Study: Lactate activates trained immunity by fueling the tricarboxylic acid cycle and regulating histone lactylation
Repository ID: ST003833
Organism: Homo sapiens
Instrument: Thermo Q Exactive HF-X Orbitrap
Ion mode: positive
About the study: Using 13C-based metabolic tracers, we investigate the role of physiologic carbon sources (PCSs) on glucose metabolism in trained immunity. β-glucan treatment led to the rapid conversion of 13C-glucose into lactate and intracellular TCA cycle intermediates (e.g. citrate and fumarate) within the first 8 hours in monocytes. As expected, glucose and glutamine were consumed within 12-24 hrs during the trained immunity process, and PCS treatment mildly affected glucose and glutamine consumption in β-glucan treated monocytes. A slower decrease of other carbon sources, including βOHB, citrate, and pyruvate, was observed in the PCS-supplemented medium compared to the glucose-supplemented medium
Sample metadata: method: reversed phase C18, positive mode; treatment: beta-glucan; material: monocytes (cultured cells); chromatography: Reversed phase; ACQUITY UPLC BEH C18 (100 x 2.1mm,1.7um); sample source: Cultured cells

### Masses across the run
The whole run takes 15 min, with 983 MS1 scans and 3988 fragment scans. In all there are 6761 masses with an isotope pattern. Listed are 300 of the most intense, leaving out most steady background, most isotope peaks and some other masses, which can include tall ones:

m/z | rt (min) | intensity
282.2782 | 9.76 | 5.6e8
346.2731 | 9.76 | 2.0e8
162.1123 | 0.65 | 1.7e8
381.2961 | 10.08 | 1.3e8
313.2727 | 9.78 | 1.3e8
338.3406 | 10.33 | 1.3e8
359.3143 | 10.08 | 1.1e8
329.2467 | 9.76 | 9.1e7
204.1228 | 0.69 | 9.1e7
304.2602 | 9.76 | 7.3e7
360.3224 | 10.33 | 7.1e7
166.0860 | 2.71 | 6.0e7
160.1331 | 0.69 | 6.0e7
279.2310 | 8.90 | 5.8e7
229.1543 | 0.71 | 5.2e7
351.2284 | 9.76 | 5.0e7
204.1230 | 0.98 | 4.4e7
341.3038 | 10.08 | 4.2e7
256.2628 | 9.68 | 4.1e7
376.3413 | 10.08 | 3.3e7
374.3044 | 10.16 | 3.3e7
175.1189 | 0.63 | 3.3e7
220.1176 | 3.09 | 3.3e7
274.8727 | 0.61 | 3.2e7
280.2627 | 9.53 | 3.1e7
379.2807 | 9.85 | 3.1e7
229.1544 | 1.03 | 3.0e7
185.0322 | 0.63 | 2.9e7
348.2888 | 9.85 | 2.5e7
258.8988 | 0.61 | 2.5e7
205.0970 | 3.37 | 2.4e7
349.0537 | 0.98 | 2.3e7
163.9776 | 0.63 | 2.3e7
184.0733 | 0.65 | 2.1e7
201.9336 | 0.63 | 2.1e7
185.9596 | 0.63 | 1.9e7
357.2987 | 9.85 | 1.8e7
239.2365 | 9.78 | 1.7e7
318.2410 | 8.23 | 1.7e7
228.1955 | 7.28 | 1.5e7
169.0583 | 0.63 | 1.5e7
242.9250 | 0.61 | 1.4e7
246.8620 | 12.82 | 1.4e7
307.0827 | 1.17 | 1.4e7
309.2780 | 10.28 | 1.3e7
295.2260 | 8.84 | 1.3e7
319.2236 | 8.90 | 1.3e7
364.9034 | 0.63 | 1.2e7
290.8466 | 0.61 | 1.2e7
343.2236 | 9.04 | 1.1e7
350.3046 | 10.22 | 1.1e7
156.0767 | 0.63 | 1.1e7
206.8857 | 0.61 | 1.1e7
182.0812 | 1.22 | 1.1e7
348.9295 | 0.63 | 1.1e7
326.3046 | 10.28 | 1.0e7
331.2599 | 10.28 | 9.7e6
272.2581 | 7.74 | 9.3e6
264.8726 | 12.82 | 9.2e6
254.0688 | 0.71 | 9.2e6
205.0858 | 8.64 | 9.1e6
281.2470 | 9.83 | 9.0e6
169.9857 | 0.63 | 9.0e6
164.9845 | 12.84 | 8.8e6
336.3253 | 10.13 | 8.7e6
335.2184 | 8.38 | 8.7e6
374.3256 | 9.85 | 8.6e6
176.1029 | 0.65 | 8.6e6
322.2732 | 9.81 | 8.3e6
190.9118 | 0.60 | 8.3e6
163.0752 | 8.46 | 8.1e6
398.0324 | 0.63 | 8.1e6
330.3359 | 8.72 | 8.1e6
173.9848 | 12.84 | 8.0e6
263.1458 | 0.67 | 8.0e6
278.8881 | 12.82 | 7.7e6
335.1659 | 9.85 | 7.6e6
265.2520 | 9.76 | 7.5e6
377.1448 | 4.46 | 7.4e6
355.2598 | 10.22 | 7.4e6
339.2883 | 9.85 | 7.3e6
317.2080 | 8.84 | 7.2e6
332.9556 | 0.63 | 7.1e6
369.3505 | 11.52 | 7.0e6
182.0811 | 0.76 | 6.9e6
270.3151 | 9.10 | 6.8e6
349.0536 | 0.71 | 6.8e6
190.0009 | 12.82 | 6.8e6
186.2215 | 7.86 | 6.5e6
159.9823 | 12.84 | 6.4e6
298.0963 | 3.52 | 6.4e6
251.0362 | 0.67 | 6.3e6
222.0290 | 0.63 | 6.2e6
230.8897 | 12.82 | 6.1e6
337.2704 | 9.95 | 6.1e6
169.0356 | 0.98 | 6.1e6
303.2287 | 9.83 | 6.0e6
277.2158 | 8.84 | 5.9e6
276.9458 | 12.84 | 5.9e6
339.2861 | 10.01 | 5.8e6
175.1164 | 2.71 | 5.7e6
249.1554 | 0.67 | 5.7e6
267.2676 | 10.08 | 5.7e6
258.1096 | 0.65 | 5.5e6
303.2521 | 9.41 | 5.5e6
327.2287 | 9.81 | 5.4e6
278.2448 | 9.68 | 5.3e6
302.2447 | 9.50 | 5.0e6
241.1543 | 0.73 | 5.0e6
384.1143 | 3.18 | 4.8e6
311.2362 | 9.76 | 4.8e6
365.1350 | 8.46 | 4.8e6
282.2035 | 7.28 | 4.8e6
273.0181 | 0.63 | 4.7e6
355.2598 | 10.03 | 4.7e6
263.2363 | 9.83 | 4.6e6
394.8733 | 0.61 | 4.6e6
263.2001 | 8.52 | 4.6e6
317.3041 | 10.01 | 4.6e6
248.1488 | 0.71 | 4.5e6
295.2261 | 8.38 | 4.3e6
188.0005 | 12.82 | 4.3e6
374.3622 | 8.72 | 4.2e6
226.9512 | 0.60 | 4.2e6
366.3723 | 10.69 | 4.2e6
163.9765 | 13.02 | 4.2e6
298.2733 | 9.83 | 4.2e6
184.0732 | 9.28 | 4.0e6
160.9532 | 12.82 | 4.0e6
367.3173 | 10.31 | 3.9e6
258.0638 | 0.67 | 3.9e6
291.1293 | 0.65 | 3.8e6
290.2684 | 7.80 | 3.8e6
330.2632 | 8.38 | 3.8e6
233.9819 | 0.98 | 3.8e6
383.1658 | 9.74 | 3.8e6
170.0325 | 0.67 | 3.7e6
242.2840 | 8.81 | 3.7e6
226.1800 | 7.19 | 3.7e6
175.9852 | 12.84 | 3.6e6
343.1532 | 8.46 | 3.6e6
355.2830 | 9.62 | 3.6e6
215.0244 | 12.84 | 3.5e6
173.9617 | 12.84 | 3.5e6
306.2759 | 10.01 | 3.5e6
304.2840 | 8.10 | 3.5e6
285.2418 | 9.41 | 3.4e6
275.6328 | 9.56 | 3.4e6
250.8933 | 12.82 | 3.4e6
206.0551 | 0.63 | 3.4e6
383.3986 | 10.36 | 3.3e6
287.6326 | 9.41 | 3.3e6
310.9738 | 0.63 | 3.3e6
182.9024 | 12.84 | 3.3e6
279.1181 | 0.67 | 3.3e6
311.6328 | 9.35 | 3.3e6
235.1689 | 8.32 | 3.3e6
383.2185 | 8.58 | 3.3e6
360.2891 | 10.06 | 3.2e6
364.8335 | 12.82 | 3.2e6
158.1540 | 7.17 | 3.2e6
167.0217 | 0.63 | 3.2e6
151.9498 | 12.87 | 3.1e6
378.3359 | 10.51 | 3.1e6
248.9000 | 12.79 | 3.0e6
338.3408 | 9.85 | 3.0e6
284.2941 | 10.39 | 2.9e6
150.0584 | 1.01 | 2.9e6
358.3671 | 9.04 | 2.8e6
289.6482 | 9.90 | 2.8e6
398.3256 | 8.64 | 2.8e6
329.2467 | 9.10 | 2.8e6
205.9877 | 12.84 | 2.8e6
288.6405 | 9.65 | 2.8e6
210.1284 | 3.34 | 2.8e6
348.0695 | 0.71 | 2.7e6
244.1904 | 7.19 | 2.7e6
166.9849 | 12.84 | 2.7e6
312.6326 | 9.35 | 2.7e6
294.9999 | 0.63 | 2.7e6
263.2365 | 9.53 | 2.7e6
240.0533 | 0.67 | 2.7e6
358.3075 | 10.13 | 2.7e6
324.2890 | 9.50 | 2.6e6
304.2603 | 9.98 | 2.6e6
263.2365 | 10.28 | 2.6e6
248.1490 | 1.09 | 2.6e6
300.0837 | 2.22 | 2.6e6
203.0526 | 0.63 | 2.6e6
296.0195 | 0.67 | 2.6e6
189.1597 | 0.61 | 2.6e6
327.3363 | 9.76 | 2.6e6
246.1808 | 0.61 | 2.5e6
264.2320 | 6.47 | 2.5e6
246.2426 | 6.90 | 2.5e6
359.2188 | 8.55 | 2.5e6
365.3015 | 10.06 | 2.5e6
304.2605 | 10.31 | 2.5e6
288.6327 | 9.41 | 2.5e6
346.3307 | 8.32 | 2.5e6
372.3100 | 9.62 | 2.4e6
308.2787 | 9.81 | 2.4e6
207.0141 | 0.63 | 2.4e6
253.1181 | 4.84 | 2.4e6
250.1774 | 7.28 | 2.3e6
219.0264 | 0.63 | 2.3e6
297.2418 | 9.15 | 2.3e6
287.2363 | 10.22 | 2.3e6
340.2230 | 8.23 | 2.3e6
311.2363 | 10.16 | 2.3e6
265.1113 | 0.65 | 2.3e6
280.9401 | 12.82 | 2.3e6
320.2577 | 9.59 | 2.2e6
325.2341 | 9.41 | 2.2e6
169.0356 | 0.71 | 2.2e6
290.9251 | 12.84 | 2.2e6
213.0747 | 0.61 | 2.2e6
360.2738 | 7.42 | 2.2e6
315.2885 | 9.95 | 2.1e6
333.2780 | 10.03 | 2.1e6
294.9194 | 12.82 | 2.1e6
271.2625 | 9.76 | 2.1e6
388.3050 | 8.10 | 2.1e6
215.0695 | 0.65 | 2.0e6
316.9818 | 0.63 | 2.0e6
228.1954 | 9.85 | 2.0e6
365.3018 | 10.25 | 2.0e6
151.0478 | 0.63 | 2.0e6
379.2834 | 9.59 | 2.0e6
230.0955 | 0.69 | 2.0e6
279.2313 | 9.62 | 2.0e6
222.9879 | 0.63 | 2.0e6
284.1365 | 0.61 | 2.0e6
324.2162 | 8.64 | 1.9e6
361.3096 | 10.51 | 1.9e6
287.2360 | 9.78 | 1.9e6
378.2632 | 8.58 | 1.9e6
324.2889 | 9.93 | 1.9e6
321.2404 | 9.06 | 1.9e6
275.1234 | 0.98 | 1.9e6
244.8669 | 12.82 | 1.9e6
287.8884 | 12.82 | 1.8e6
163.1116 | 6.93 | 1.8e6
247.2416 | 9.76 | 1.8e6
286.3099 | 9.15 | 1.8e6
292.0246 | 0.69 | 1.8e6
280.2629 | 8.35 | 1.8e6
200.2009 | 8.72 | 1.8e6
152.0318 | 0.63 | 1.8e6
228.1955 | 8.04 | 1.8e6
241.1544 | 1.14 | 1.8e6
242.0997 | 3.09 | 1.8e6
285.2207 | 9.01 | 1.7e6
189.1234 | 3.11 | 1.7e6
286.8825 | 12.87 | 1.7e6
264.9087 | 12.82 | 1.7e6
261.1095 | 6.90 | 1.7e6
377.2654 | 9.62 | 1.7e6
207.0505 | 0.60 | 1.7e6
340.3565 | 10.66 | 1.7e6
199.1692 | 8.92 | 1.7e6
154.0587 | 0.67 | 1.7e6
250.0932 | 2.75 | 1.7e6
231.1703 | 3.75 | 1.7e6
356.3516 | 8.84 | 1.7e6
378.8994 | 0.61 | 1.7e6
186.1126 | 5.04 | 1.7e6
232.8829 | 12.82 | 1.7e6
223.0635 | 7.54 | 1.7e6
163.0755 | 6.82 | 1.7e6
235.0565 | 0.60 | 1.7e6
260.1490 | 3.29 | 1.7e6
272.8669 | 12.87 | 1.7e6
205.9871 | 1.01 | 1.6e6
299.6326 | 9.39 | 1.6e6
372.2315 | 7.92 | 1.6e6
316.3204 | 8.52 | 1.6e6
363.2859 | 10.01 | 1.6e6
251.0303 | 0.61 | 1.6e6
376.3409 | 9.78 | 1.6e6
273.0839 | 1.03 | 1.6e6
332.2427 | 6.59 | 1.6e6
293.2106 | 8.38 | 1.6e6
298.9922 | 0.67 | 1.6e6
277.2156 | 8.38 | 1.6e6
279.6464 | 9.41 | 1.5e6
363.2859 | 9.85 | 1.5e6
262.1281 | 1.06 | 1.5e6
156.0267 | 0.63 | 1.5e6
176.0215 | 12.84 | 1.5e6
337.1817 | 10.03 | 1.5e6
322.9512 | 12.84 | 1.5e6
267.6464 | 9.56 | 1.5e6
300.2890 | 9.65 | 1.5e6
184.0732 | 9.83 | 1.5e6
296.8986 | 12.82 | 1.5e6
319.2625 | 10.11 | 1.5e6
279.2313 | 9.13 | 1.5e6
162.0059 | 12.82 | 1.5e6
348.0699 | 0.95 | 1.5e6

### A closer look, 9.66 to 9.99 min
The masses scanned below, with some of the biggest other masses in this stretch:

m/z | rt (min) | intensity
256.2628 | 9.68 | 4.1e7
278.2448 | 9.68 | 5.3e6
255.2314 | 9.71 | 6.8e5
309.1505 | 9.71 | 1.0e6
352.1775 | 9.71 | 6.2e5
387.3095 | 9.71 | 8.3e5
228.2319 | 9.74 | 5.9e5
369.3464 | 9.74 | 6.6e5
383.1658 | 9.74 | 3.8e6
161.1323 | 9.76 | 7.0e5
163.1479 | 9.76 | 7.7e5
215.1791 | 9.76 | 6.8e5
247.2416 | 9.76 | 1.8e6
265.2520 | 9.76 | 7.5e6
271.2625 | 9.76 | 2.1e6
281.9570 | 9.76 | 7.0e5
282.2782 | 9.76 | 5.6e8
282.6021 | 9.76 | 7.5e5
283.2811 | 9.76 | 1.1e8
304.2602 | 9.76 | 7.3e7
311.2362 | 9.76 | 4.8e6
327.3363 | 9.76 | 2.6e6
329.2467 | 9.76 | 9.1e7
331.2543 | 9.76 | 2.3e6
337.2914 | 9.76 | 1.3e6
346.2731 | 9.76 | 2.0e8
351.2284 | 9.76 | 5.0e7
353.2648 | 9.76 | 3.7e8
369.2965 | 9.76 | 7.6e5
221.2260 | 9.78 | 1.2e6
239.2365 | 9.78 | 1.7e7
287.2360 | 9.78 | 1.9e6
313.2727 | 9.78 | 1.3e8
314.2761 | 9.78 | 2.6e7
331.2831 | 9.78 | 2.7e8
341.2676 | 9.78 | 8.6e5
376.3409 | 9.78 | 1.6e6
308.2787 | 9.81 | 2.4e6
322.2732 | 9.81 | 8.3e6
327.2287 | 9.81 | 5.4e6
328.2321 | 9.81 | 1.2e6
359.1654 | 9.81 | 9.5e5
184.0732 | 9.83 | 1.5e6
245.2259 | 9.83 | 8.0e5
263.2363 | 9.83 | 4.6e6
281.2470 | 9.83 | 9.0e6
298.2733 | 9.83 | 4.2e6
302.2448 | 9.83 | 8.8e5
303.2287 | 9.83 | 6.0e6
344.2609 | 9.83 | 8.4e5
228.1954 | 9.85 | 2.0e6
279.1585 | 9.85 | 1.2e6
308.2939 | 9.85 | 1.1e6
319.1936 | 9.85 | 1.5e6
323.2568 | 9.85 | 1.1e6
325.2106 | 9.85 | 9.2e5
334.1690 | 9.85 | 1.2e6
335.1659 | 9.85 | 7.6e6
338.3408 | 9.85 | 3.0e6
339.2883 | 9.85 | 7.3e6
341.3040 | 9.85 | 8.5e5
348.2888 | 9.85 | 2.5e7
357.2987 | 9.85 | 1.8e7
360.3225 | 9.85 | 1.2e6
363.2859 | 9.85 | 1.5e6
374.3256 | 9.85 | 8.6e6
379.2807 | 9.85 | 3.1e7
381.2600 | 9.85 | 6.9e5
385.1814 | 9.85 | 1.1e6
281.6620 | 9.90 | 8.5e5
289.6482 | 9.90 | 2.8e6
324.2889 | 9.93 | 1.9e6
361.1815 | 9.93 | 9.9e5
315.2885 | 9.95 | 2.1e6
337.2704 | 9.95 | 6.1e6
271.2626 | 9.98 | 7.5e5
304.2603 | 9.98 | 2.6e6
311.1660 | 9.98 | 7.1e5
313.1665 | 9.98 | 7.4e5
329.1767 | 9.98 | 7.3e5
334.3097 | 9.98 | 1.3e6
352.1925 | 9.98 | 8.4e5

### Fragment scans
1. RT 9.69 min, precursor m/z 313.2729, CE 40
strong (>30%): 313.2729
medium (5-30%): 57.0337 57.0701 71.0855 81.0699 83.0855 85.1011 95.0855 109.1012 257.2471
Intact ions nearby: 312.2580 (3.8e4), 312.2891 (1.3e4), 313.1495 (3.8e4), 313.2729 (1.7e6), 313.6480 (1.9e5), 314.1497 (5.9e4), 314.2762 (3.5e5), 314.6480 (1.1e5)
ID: The ion is C19H37O3+. Likely class: Glycerolipids.
Annotated peaks:
- 57.0337 = C3H5O+
- 57.0701 = C4H9+
- 71.0855 = C5H11+
- 81.0699 = C6H9+
- 83.0855 = C6H11+
- 85.1011 = C6H13+
- 95.0855 = C7H11+
- 109.1012 = C8H13+
- 257.2471 = C16H33O2+
- 313.2729 = C19H37O3+ (precursor)

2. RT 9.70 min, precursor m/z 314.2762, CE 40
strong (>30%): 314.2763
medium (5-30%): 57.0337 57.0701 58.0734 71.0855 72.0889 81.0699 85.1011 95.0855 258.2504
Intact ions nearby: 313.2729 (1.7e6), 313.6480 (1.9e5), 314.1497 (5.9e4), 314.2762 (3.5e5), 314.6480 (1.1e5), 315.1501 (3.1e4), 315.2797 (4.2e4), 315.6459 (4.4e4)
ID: Likely the lipid MG 16:0 (C19H38O4, [M+H-H2O]+). What was isolated is the M+1 isotope of that ion. The spectrum may be mixed.

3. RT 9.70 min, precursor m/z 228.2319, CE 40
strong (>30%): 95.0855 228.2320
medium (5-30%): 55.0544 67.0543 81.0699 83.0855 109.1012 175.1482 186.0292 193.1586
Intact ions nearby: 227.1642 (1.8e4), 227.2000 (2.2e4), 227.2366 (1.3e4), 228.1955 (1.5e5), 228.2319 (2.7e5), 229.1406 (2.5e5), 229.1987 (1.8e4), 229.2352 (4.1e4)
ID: Likely formula C14H29NO ([M+H]+, ion C14H30NO+).
Annotated peaks:
- 55.0544 = C4H7+
- 67.0543 = C5H7+
- 81.0699 = C6H9+
- 83.0855 = C6H11+
- 95.0855 = C7H11+
- 109.1012 = C8H13+
- 228.2320 = C14H30NO+ (precursor)

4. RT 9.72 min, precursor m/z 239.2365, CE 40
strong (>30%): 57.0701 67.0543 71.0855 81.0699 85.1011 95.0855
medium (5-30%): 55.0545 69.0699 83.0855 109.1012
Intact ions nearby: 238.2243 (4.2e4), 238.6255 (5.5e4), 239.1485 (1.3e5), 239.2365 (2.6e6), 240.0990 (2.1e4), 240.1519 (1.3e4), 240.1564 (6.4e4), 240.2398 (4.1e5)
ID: The ion is C16H31O+. Likely class: Fatty Acyls.
Annotated peaks:
- 55.0545 = C4H7+
- 57.0701 = C4H9+
- 67.0543 = C5H7+
- 69.0699 = C5H9+
- 71.0855 = C5H11+
- 81.0699 = C6H9+
- 83.0855 = C6H11+
- 85.1011 = C6H13+
- 95.0855 = C7H11+
- 109.1012 = C8H13+

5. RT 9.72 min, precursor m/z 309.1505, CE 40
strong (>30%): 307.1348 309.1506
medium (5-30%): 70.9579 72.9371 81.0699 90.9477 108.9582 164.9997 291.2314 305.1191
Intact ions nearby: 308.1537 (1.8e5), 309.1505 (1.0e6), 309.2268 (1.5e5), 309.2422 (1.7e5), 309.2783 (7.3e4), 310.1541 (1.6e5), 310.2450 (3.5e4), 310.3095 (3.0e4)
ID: By mass alone: 81.0699 C6H9+.

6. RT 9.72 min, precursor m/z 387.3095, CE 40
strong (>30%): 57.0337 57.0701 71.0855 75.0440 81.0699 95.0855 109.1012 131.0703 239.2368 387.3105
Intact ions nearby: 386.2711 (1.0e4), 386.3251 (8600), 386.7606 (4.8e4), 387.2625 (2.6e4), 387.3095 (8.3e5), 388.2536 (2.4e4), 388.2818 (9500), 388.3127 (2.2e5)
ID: Likely formula C22H42O5 ([M+H]+, ion C22H43O5+).
Annotated peaks:
- 57.0337 = C3H5O+
- 57.0701 = C4H9+
- 71.0855 = C5H11+
- 75.0440 = C3H7O2+
- 81.0699 = C6H9+
- 95.0855 = C7H11+
- 109.1012 = C8H13+
- 131.0703 = C6H11O3+
- 239.2368 = C16H31O+
- 387.3105 = C22H43O5+ (precursor)

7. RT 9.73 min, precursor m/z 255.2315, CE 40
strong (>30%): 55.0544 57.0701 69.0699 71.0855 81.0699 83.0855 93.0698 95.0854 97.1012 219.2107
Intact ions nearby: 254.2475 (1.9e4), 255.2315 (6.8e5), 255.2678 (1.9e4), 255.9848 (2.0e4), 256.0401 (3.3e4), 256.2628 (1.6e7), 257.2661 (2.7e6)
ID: The ion is C16H31O2+. Likely class: Fatty Acyls.
Annotated peaks:
- 55.0544 = C4H7+
- 57.0701 = C4H9+
- 69.0699 = C5H9+
- 71.0855 = C5H11+
- 81.0699 = C6H9+
- 83.0855 = C6H11+
- 93.0698 = C7H9+
- 95.0854 = C7H11+
- 97.1012 = C7H13+
- 219.2107 = C16H27+

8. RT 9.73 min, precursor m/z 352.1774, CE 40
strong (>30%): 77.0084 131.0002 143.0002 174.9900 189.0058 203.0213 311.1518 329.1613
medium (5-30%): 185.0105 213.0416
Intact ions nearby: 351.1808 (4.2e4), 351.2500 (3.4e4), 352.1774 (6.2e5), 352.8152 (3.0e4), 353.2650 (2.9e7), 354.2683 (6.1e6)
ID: Unassigned.

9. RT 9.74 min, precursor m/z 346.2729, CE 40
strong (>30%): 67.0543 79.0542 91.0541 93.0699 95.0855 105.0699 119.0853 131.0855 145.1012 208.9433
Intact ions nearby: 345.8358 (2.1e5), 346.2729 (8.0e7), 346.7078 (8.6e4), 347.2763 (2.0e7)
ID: The ion is C22H36NO2+.
Annotated peaks:
- 67.0543 = C5H7+
- 79.0542 = C6H7+
- 91.0541 = C7H7+
- 93.0699 = C7H9+
- 95.0855 = C7H11+
- 105.0699 = C8H9+
- 119.0853 = C9H11+
- 131.0855 = C10H11+
- 145.1012 = C11H13+

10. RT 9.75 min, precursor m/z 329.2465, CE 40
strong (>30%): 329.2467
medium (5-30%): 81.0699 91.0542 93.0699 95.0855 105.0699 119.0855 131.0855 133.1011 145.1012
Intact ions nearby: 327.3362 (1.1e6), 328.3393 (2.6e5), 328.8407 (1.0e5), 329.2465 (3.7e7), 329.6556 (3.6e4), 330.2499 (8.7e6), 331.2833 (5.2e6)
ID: The ion is C22H33O2+. Likely class: Fatty Acyls.
Annotated peaks:
- 81.0699 = C6H9+
- 91.0542 = C7H7+
- 93.0699 = C7H9+
- 95.0855 = C7H11+
- 105.0699 = C8H9+
- 119.0855 = C9H11+
- 131.0855 = C10H11+
- 133.1011 = C10H13+
- 145.1012 = C11H13+
- 329.2467 = C22H33O2+ (precursor)

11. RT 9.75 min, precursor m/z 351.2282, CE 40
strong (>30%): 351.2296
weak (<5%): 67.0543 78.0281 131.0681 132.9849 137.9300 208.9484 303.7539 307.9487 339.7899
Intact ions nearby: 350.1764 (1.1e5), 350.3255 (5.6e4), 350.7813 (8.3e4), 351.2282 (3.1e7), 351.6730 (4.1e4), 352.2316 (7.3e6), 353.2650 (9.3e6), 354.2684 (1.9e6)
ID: Comes out with scan 10, and the two masses fit one molecule, C22H32O2, as [M+H]+ there and [M+Na]+ here. So this ion is probably C22H32NaO2+.

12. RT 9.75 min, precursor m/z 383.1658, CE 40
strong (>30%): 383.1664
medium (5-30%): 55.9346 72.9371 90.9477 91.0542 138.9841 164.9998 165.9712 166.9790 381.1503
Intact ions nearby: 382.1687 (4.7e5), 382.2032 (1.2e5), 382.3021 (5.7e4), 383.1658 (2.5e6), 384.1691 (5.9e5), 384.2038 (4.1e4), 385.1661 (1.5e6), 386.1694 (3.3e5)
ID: By mass alone: 91.0542 C7H7+. Often a marker: 91.0542 (benzyl or tropylium); isomers are possible.

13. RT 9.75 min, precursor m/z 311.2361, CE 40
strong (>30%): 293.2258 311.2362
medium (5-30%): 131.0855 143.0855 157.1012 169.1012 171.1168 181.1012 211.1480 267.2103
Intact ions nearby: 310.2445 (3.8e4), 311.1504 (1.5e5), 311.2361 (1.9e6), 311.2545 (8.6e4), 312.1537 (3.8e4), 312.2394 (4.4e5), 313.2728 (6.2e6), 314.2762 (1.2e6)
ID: Comes out with scan 10, and together they fit one molecule, C22H32O2, as [M+H]+ there and [M+H-H2O]+ here. So this ion is probably C22H31O+.
Annotated peaks:
- 131.0855 = C10H11+
- 143.0855 = C11H11+
- 157.1012 = C12H13+
- 169.1012 = C13H13+
- 171.1168 = C13H15+
- 181.1012 = C14H13+
- 211.1480 = C16H19+
- 267.2103 = C20H27+
- 293.2258 = C22H29+
- 311.2362 = C22H31O+ (precursor)

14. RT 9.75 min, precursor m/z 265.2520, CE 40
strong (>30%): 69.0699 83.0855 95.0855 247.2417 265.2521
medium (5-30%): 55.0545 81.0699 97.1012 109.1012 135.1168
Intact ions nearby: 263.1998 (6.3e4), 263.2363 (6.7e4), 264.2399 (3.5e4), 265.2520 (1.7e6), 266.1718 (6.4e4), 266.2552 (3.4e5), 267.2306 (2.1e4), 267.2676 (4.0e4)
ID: The ion is C18H33O+. Likely class: Fatty Acyls.
Annotated peaks:
- 55.0545 = C4H7+
- 69.0699 = C5H9+
- 81.0699 = C6H9+
- 83.0855 = C6H11+
- 95.0855 = C7H11+
- 97.1012 = C7H13+
- 109.1012 = C8H13+
- 135.1168 = C10H15+
- 247.2417 = C18H31+
- 265.2521 = C18H33O+ (precursor)

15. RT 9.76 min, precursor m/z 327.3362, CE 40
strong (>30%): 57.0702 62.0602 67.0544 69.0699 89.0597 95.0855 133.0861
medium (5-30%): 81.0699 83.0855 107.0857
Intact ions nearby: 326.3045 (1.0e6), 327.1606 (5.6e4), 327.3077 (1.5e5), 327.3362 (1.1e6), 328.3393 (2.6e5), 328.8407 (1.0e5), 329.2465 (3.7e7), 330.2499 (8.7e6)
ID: By mass alone: 107.0857 C8H11+, 95.0855 C7H11+, 89.0597 C4H9O2+, 83.0855 C6H11+, 81.0699 C6H9+, 69.0699 C5H9+, 67.0544 C5H7+, 62.0602 C2H8NO+, 57.0702 C4H9+. Often a marker: 89.0597 (polyethylene glycol unit); isomers are possible.

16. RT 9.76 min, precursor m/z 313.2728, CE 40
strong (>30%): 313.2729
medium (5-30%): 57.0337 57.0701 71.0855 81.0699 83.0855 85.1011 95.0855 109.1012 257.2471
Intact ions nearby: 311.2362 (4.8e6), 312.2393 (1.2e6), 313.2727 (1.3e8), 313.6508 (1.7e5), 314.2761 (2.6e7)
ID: The ion is C19H37O3+.
Annotated peaks:
- 57.0337 = C3H5O+
- 57.0701 = C4H9+
- 71.0855 = C5H11+
- 81.0699 = C6H9+
- 83.0855 = C6H11+
- 85.1011 = C6H13+
- 95.0855 = C7H11+
- 109.1012 = C8H13+
- 257.2471 = C16H33O2+
- 313.2729 = C19H37O3+ (precursor)

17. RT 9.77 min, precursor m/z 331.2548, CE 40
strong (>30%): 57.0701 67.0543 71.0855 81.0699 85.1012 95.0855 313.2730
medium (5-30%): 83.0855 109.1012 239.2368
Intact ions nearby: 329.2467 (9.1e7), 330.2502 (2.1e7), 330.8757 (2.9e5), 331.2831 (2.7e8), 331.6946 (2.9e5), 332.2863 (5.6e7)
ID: By mass alone: 109.1012 C8H13+, 95.0855 C7H11+, 85.1012 C6H13+, 83.0855 C6H11+, 81.0699 C6H9+, 71.0855 C5H11+, 67.0543 C5H7+, 57.0701 C4H9+. The spectrum may be mixed.

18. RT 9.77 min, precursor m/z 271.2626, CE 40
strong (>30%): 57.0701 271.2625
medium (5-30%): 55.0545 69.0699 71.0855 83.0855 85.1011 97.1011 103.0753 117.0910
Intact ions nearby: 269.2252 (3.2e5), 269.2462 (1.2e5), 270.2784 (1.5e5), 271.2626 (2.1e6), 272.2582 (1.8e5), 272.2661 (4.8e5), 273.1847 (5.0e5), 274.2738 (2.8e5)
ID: Likely formula C17H34O2 ([M+H]+, ion C17H35O2+). Likely class: Fatty Acyls.
Possible structures for C17H34O2 [M+H]+ (probability):
- Methyl hexadecanoate, CCCCCCCCCCCCCCCC(=O)OC (0.19)
- something else (0.81)
Annotated peaks:
- 55.0545 = C4H7+
- 57.0701 = C4H9+
- 69.0699 = C5H9+
- 71.0855 = C5H11+
- 83.0855 = C6H11+
- 85.1011 = C6H13+
- 97.1011 = C7H13+
- 103.0753 = C5H11O2+
- 117.0910 = C6H13O2+
- 271.2625 = C17H35O2+ (precursor)

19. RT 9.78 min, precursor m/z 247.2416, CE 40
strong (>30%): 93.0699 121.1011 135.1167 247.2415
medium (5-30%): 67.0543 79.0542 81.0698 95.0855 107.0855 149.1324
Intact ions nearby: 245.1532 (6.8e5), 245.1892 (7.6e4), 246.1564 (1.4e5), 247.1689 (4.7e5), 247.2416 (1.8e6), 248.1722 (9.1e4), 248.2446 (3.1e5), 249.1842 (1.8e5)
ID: Comes out with scan 14, and together they fit one molecule, C18H32O, as [M+H]+ there and [M+H-H2O]+ here. That would make the ion C18H31+.
Annotated peaks:
- 67.0543 = C5H7+
- 79.0542 = C6H7+
- 81.0698 = C6H9+
- 93.0699 = C7H9+
- 95.0855 = C7H11+
- 107.0855 = C8H11+
- 121.1011 = C9H13+
- 135.1167 = C10H15+
- 149.1324 = C11H17+
- 247.2415 = C18H31+ (precursor)

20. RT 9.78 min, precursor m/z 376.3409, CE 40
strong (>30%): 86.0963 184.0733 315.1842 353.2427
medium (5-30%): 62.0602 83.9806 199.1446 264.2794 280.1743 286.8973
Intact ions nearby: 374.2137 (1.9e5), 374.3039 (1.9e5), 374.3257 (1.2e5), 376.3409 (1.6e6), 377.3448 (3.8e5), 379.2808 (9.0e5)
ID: By mass alone: 86.0963 C5H12N+, 62.0602 C2H8NO+.

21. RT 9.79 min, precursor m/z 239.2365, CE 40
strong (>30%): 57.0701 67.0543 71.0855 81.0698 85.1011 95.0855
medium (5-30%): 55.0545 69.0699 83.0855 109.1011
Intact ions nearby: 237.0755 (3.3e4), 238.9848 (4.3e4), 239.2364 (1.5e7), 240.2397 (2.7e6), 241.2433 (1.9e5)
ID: The ion is C16H31O+. Likely class: Fatty Acyls.
Annotated peaks:
- 55.0545 = C4H7+
- 57.0701 = C4H9+
- 67.0543 = C5H7+
- 69.0699 = C5H9+
- 71.0855 = C5H11+
- 81.0698 = C6H9+
- 83.0855 = C6H11+
- 85.1011 = C6H13+
- 95.0855 = C7H11+
- 109.1011 = C8H13+

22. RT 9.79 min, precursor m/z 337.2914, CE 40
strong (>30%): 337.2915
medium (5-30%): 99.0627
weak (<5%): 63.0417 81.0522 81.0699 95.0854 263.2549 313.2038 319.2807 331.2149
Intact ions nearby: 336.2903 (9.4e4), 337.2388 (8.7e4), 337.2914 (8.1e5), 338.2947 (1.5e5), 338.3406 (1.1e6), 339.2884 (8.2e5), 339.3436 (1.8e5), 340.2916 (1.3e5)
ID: By mass alone: 95.0854 C7H11+, 81.0699 C6H9+.

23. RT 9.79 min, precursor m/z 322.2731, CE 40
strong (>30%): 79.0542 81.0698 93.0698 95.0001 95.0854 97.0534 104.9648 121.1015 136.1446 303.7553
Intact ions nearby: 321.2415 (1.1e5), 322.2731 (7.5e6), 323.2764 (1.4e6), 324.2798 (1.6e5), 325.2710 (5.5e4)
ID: The ion is C20H36NO2+.
Annotated peaks:
- 79.0542 = C6H7+
- 81.0698 = C6H9+
- 93.0698 = C7H9+
- 95.0854 = C7H11+
- 121.1015 = C9H13+

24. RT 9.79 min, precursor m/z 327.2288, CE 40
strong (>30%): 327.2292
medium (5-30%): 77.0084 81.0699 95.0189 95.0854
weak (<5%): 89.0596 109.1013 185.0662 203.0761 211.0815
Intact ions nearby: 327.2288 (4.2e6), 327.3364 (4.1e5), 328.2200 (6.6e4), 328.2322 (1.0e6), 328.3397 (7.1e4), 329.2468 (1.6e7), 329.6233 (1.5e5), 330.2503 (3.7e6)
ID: The ion is C20H32NaO2+. Another ion of the same compound would help confirm this.

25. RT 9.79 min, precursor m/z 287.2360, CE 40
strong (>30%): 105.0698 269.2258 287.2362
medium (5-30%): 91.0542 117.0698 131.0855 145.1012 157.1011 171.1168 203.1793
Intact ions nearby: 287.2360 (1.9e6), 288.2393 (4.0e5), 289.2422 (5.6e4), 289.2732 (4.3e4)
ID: The ion is C20H31O+.
Annotated peaks:
- 91.0542 = C7H7+
- 105.0698 = C8H9+
- 117.0698 = C9H9+
- 131.0855 = C10H11+
- 145.1012 = C11H13+
- 157.1011 = C12H13+
- 171.1168 = C13H15+
- 203.1793 = C15H23+
- 269.2258 = C20H29+
- 287.2362 = C20H31O+ (precursor)

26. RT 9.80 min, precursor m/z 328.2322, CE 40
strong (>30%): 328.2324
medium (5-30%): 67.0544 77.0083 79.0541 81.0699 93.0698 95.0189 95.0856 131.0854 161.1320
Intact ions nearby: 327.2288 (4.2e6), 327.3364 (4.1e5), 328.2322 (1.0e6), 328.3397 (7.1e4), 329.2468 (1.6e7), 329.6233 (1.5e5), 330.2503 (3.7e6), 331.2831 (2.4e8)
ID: Best ion formula, uncertain: C14H34NO7+. The call may need more than this one scan.
Possible structures for C14H30O7 [M+NH4]+ (probability):
- CCOCCOCCOCCOCCOCCOCCO (0.12)
- CCC(O)COCCOCCOCCOCCOCCO (0.04)
- something else (0.84)
Annotated peaks:
- 67.0544 = C5H7+
- 79.0541 = C6H7+
- 81.0699 = C6H9+
- 93.0698 = C7H9+
- 95.0856 = C7H11+
- 131.0854 = C10H11+
- 161.1320 = C12H17+
- 328.2324 = C14H34NO7+ (precursor)

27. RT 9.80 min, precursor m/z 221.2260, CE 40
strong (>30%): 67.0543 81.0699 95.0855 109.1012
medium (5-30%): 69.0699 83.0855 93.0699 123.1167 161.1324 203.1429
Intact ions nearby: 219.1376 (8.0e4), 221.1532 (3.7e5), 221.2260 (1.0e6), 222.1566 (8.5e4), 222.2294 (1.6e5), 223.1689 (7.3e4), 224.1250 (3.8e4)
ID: The ion is C16H29+.
Annotated peaks:
- 67.0543 = C5H7+
- 69.0699 = C5H9+
- 81.0699 = C6H9+
- 83.0855 = C6H11+
- 93.0699 = C7H9+
- 95.0855 = C7H11+
- 109.1012 = C8H13+
- 123.1167 = C9H15+

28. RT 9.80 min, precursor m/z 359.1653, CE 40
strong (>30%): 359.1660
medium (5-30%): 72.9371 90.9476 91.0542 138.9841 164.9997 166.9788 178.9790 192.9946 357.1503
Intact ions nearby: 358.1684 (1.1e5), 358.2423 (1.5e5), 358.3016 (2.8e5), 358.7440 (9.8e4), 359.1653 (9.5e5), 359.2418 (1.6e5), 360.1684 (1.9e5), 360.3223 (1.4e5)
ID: By mass alone: 91.0542 C7H7+. Often a marker: 91.0542 (benzyl or tropylium); isomers are possible.

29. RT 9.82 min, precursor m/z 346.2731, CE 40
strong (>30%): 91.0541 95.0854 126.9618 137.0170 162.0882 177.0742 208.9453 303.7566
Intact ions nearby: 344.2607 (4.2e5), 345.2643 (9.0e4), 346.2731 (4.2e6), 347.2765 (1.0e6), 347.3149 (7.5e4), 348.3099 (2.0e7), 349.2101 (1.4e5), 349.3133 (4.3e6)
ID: Best ion formula, uncertain: C22H36NO2+. Some main peaks are unassigned, so the spectrum may be mixed.

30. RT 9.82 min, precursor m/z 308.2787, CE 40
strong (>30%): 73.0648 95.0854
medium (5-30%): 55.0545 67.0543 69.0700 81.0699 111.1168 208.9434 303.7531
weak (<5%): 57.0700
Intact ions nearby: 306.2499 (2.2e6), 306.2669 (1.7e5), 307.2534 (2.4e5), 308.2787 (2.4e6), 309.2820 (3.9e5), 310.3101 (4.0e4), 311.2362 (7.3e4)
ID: By mass alone: 95.0854 C7H11+, 81.0699 C6H9+, 73.0648 C4H9O+, 69.0700 C5H9+, 67.0543 C5H7+, 55.0545 C4H7+.

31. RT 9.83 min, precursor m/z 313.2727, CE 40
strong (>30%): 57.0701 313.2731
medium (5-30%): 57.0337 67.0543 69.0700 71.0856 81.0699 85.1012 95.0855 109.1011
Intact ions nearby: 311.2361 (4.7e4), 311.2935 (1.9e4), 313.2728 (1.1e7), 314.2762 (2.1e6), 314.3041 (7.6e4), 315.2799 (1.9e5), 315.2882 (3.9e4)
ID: The ion is C19H37O3+. Likely class: Glycerolipids.
Annotated peaks:
- 57.0337 = C3H5O+
- 57.0701 = C4H9+
- 67.0543 = C5H7+
- 69.0700 = C5H9+
- 71.0856 = C5H11+
- 81.0699 = C6H9+
- 85.1012 = C6H13+
- 95.0855 = C7H11+
- 109.1011 = C8H13+
- 313.2731 = C19H37O3+ (precursor)

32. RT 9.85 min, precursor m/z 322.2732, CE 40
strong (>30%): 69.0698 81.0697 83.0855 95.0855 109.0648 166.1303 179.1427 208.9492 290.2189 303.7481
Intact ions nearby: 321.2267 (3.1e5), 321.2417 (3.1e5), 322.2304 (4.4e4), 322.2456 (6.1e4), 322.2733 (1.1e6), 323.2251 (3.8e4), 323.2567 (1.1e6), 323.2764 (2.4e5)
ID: The ion is C20H36NO2+.

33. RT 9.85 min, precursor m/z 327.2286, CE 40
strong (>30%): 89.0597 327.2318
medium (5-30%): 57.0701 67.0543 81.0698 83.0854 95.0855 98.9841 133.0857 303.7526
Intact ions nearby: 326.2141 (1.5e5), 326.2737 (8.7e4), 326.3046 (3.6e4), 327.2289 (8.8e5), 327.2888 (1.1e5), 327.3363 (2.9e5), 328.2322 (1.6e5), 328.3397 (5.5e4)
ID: By mass alone: 95.0855 C7H11+, 89.0597 C4H9O2+, 83.0854 C6H11+, 81.0698 C6H9+, 67.0543 C5H7+, 57.0701 C4H9+. Often a marker: 89.0597 (polyethylene glycol unit); isomers are possible.

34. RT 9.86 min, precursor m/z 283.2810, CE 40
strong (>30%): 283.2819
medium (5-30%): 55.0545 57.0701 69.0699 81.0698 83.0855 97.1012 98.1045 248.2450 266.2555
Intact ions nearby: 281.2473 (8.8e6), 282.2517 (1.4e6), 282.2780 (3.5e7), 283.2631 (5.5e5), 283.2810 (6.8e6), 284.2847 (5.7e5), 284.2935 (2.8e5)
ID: Losses from the precursor: NH3 to 266.2555, H2O + NH3 to 248.2450. By mass alone: 83.0855 C6H11+, 81.0698 C6H9+, 69.0699 C5H9+, 57.0701 C4H9+, 55.0545 C4H7+.

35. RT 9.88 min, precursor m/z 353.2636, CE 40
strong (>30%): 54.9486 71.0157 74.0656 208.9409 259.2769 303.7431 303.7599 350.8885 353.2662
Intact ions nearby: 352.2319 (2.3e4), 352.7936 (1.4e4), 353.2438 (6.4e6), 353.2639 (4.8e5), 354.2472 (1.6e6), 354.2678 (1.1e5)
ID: Best ion formula, uncertain: C19H38NaO4+. Another ion of the same compound would help confirm this. The spectrum may be mixed.

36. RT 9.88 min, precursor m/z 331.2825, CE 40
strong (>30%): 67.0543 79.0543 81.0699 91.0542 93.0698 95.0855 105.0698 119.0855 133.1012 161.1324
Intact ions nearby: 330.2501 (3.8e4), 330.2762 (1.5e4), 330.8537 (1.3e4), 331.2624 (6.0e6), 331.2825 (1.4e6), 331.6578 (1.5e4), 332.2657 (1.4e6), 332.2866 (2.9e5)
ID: Likely formula C19H38O4 ([M+H]+, ion C19H39O4+).
Annotated peaks:
- 67.0543 = C5H7+
- 79.0543 = C6H7+
- 81.0699 = C6H9+
- 91.0542 = C7H7+
- 93.0698 = C7H9+
- 95.0855 = C7H11+
- 105.0698 = C8H9+
- 119.0855 = C9H11+
- 133.1012 = C10H13+
- 161.1324 = C12H17+

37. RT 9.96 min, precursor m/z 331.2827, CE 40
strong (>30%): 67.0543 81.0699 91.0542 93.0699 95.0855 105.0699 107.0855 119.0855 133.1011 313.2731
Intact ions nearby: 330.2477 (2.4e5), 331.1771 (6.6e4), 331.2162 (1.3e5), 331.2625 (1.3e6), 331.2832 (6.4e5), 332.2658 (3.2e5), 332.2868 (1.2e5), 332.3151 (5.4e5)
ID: Likely formula C19H38O4 ([M+H]+, ion C19H39O4+).
Annotated peaks:
- 67.0543 = C5H7+
- 81.0699 = C6H9+
- 91.0542 = C7H7+
- 93.0699 = C7H9+
- 95.0855 = C7H11+
- 105.0699 = C8H9+
- 107.0855 = C8H11+
- 119.0855 = C9H11+
- 133.1011 = C10H13+
- 313.2731 = C19H37O3+

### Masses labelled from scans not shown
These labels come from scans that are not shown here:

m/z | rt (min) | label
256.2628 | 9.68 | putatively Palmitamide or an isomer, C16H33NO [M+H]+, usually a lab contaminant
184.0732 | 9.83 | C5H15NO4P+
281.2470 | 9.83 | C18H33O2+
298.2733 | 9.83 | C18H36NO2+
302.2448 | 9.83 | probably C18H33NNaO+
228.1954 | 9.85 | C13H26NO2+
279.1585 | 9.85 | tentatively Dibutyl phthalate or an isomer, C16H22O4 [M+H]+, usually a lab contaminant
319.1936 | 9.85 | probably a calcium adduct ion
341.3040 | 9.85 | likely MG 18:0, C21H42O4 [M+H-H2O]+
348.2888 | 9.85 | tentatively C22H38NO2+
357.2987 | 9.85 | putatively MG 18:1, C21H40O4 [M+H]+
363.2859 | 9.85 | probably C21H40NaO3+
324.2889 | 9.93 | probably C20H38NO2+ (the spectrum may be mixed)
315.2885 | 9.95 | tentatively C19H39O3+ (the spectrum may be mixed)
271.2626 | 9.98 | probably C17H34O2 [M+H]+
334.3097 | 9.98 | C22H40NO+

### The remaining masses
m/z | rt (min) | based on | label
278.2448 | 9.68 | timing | probably [M+Na]+ of the molecule that gives 256.2628 (putatively Palmitamide or an isomer), usually a lab contaminant
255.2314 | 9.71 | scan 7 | C16H31O2+
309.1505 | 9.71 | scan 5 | unassigned
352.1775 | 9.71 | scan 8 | unassigned
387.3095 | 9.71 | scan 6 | probably C22H42O5 [M+H]+
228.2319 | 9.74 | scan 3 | probably C14H29NO [M+H]+
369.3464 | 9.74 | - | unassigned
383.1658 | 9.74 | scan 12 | unassigned
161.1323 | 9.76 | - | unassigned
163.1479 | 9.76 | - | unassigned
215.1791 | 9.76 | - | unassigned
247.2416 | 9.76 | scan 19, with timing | probably [M+H-H2O]+ of the molecule that gives 265.2520 (C18H32O)
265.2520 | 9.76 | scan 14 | C18H33O+, which with 282.2782 and 247.2416 fits [M+H]+ of C18H32O
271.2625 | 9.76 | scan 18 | probably C17H34O2 [M+H]+
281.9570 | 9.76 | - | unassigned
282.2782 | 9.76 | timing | probably [M+NH4]+ of the molecule that gives 265.2520 (C18H32O)
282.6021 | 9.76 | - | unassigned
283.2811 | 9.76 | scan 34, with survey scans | probably an isotope peak of 282.2782
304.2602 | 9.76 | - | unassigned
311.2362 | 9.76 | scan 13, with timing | probably [M+H-H2O]+ of the molecule that gives 329.2467 (C22H32O2)
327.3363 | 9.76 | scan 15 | unassigned
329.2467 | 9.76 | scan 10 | C22H33O2+, which with 351.2284 and 311.2362 fits [M+H]+ of C22H32O2
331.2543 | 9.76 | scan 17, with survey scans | probably an isotope peak of 329.2467
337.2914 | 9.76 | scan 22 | unassigned
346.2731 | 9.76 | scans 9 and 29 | C22H36NO2+
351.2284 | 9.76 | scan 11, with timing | probably [M+Na]+ of the molecule that gives 329.2467 (C22H32O2)
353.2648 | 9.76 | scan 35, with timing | probably [M+Na]+ of the molecule that gives 331.2831 (C19H38O4)
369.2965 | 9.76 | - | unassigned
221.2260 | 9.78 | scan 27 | C16H29+
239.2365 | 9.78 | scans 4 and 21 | C16H31O+
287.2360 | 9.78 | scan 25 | C20H31O+
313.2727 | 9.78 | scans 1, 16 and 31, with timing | probably [M+H-H2O]+ of the molecule that gives 331.2831 (C19H38O4)
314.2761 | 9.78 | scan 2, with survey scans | probably an isotope peak of 313.2727
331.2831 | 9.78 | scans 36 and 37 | probably C19H38O4 [M+H]+
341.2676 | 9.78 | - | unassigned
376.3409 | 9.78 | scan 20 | unassigned
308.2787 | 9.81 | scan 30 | unassigned
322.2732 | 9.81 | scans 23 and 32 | C20H36NO2+
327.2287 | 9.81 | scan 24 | probably C20H32NaO2+
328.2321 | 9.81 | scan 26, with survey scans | probably an isotope peak of 327.2287, and not the ion that its scan alone suggests
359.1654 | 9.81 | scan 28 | unassigned
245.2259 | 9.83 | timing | probably [M+H-2H2O]+ of the molecule that gives 281.2470 (C18H32O2)
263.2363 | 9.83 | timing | probably [M+H-H2O]+ of the molecule that gives 281.2470 (C18H32O2)
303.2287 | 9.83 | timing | probably [M+Na]+ of the molecule that gives 281.2470 (C18H32O2)
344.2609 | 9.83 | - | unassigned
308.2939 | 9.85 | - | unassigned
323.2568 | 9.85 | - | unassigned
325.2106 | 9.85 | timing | probably [M+2Na-H]+ of the molecule that gives 281.2470 (C18H32O2)
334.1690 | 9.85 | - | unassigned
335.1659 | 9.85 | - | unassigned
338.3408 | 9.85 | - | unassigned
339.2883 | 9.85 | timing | probably [M+H-H2O]+ of the molecule that gives 357.2987 (putatively MG 18:1)
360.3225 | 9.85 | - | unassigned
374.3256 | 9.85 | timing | probably [M+NH4]+ of the molecule that gives 357.2987 (putatively MG 18:1)
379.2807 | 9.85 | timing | probably [M+Na]+ of the molecule that gives 357.2987 (putatively MG 18:1)
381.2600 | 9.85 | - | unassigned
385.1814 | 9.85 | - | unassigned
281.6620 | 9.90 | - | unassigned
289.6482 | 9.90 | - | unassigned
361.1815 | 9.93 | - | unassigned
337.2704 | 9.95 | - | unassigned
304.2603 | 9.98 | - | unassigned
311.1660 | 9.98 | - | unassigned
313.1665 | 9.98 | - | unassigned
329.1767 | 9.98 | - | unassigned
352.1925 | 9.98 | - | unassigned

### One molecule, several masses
- At 9.68 min, 2 masses probably come from one molecule, putatively Palmitamide or an isomer (C16H33NO), usually a lab contaminant: 256.2628 [M+H]+ and 278.2448 [M+Na]+.
- At 9.76 min, 3 masses probably come from one molecule, C22H32O2: 329.2467 [M+H]+, 351.2284 [M+Na]+ and 311.2362 [M+H-H2O]+.
- At 9.76 min, 3 masses probably come from one molecule, C18H32O: 265.2520 [M+H]+, 282.2782 [M+NH4]+ and 247.2416 [M+H-H2O]+.
- At 9.78 min, 3 masses probably come from one molecule, C19H38O4: 331.2831 [M+H]+, 353.2648 [M+Na]+ and 313.2727 [M+H-H2O]+.
- At 9.83 min, 5 masses probably come from one molecule, C18H32O2: 281.2470 [M+H]+, 303.2287 [M+Na]+, 263.2363 [M+H-H2O]+, 245.2259 [M+H-2H2O]+ and 325.2106 [M+2Na-H]+.
- At 9.85 min, 4 masses probably come from one molecule, putatively MG 18:1 (C21H40O4): 357.2987 [M+H]+, 379.2807 [M+Na]+, 374.3256 [M+NH4]+ and 339.2883 [M+H-H2O]+.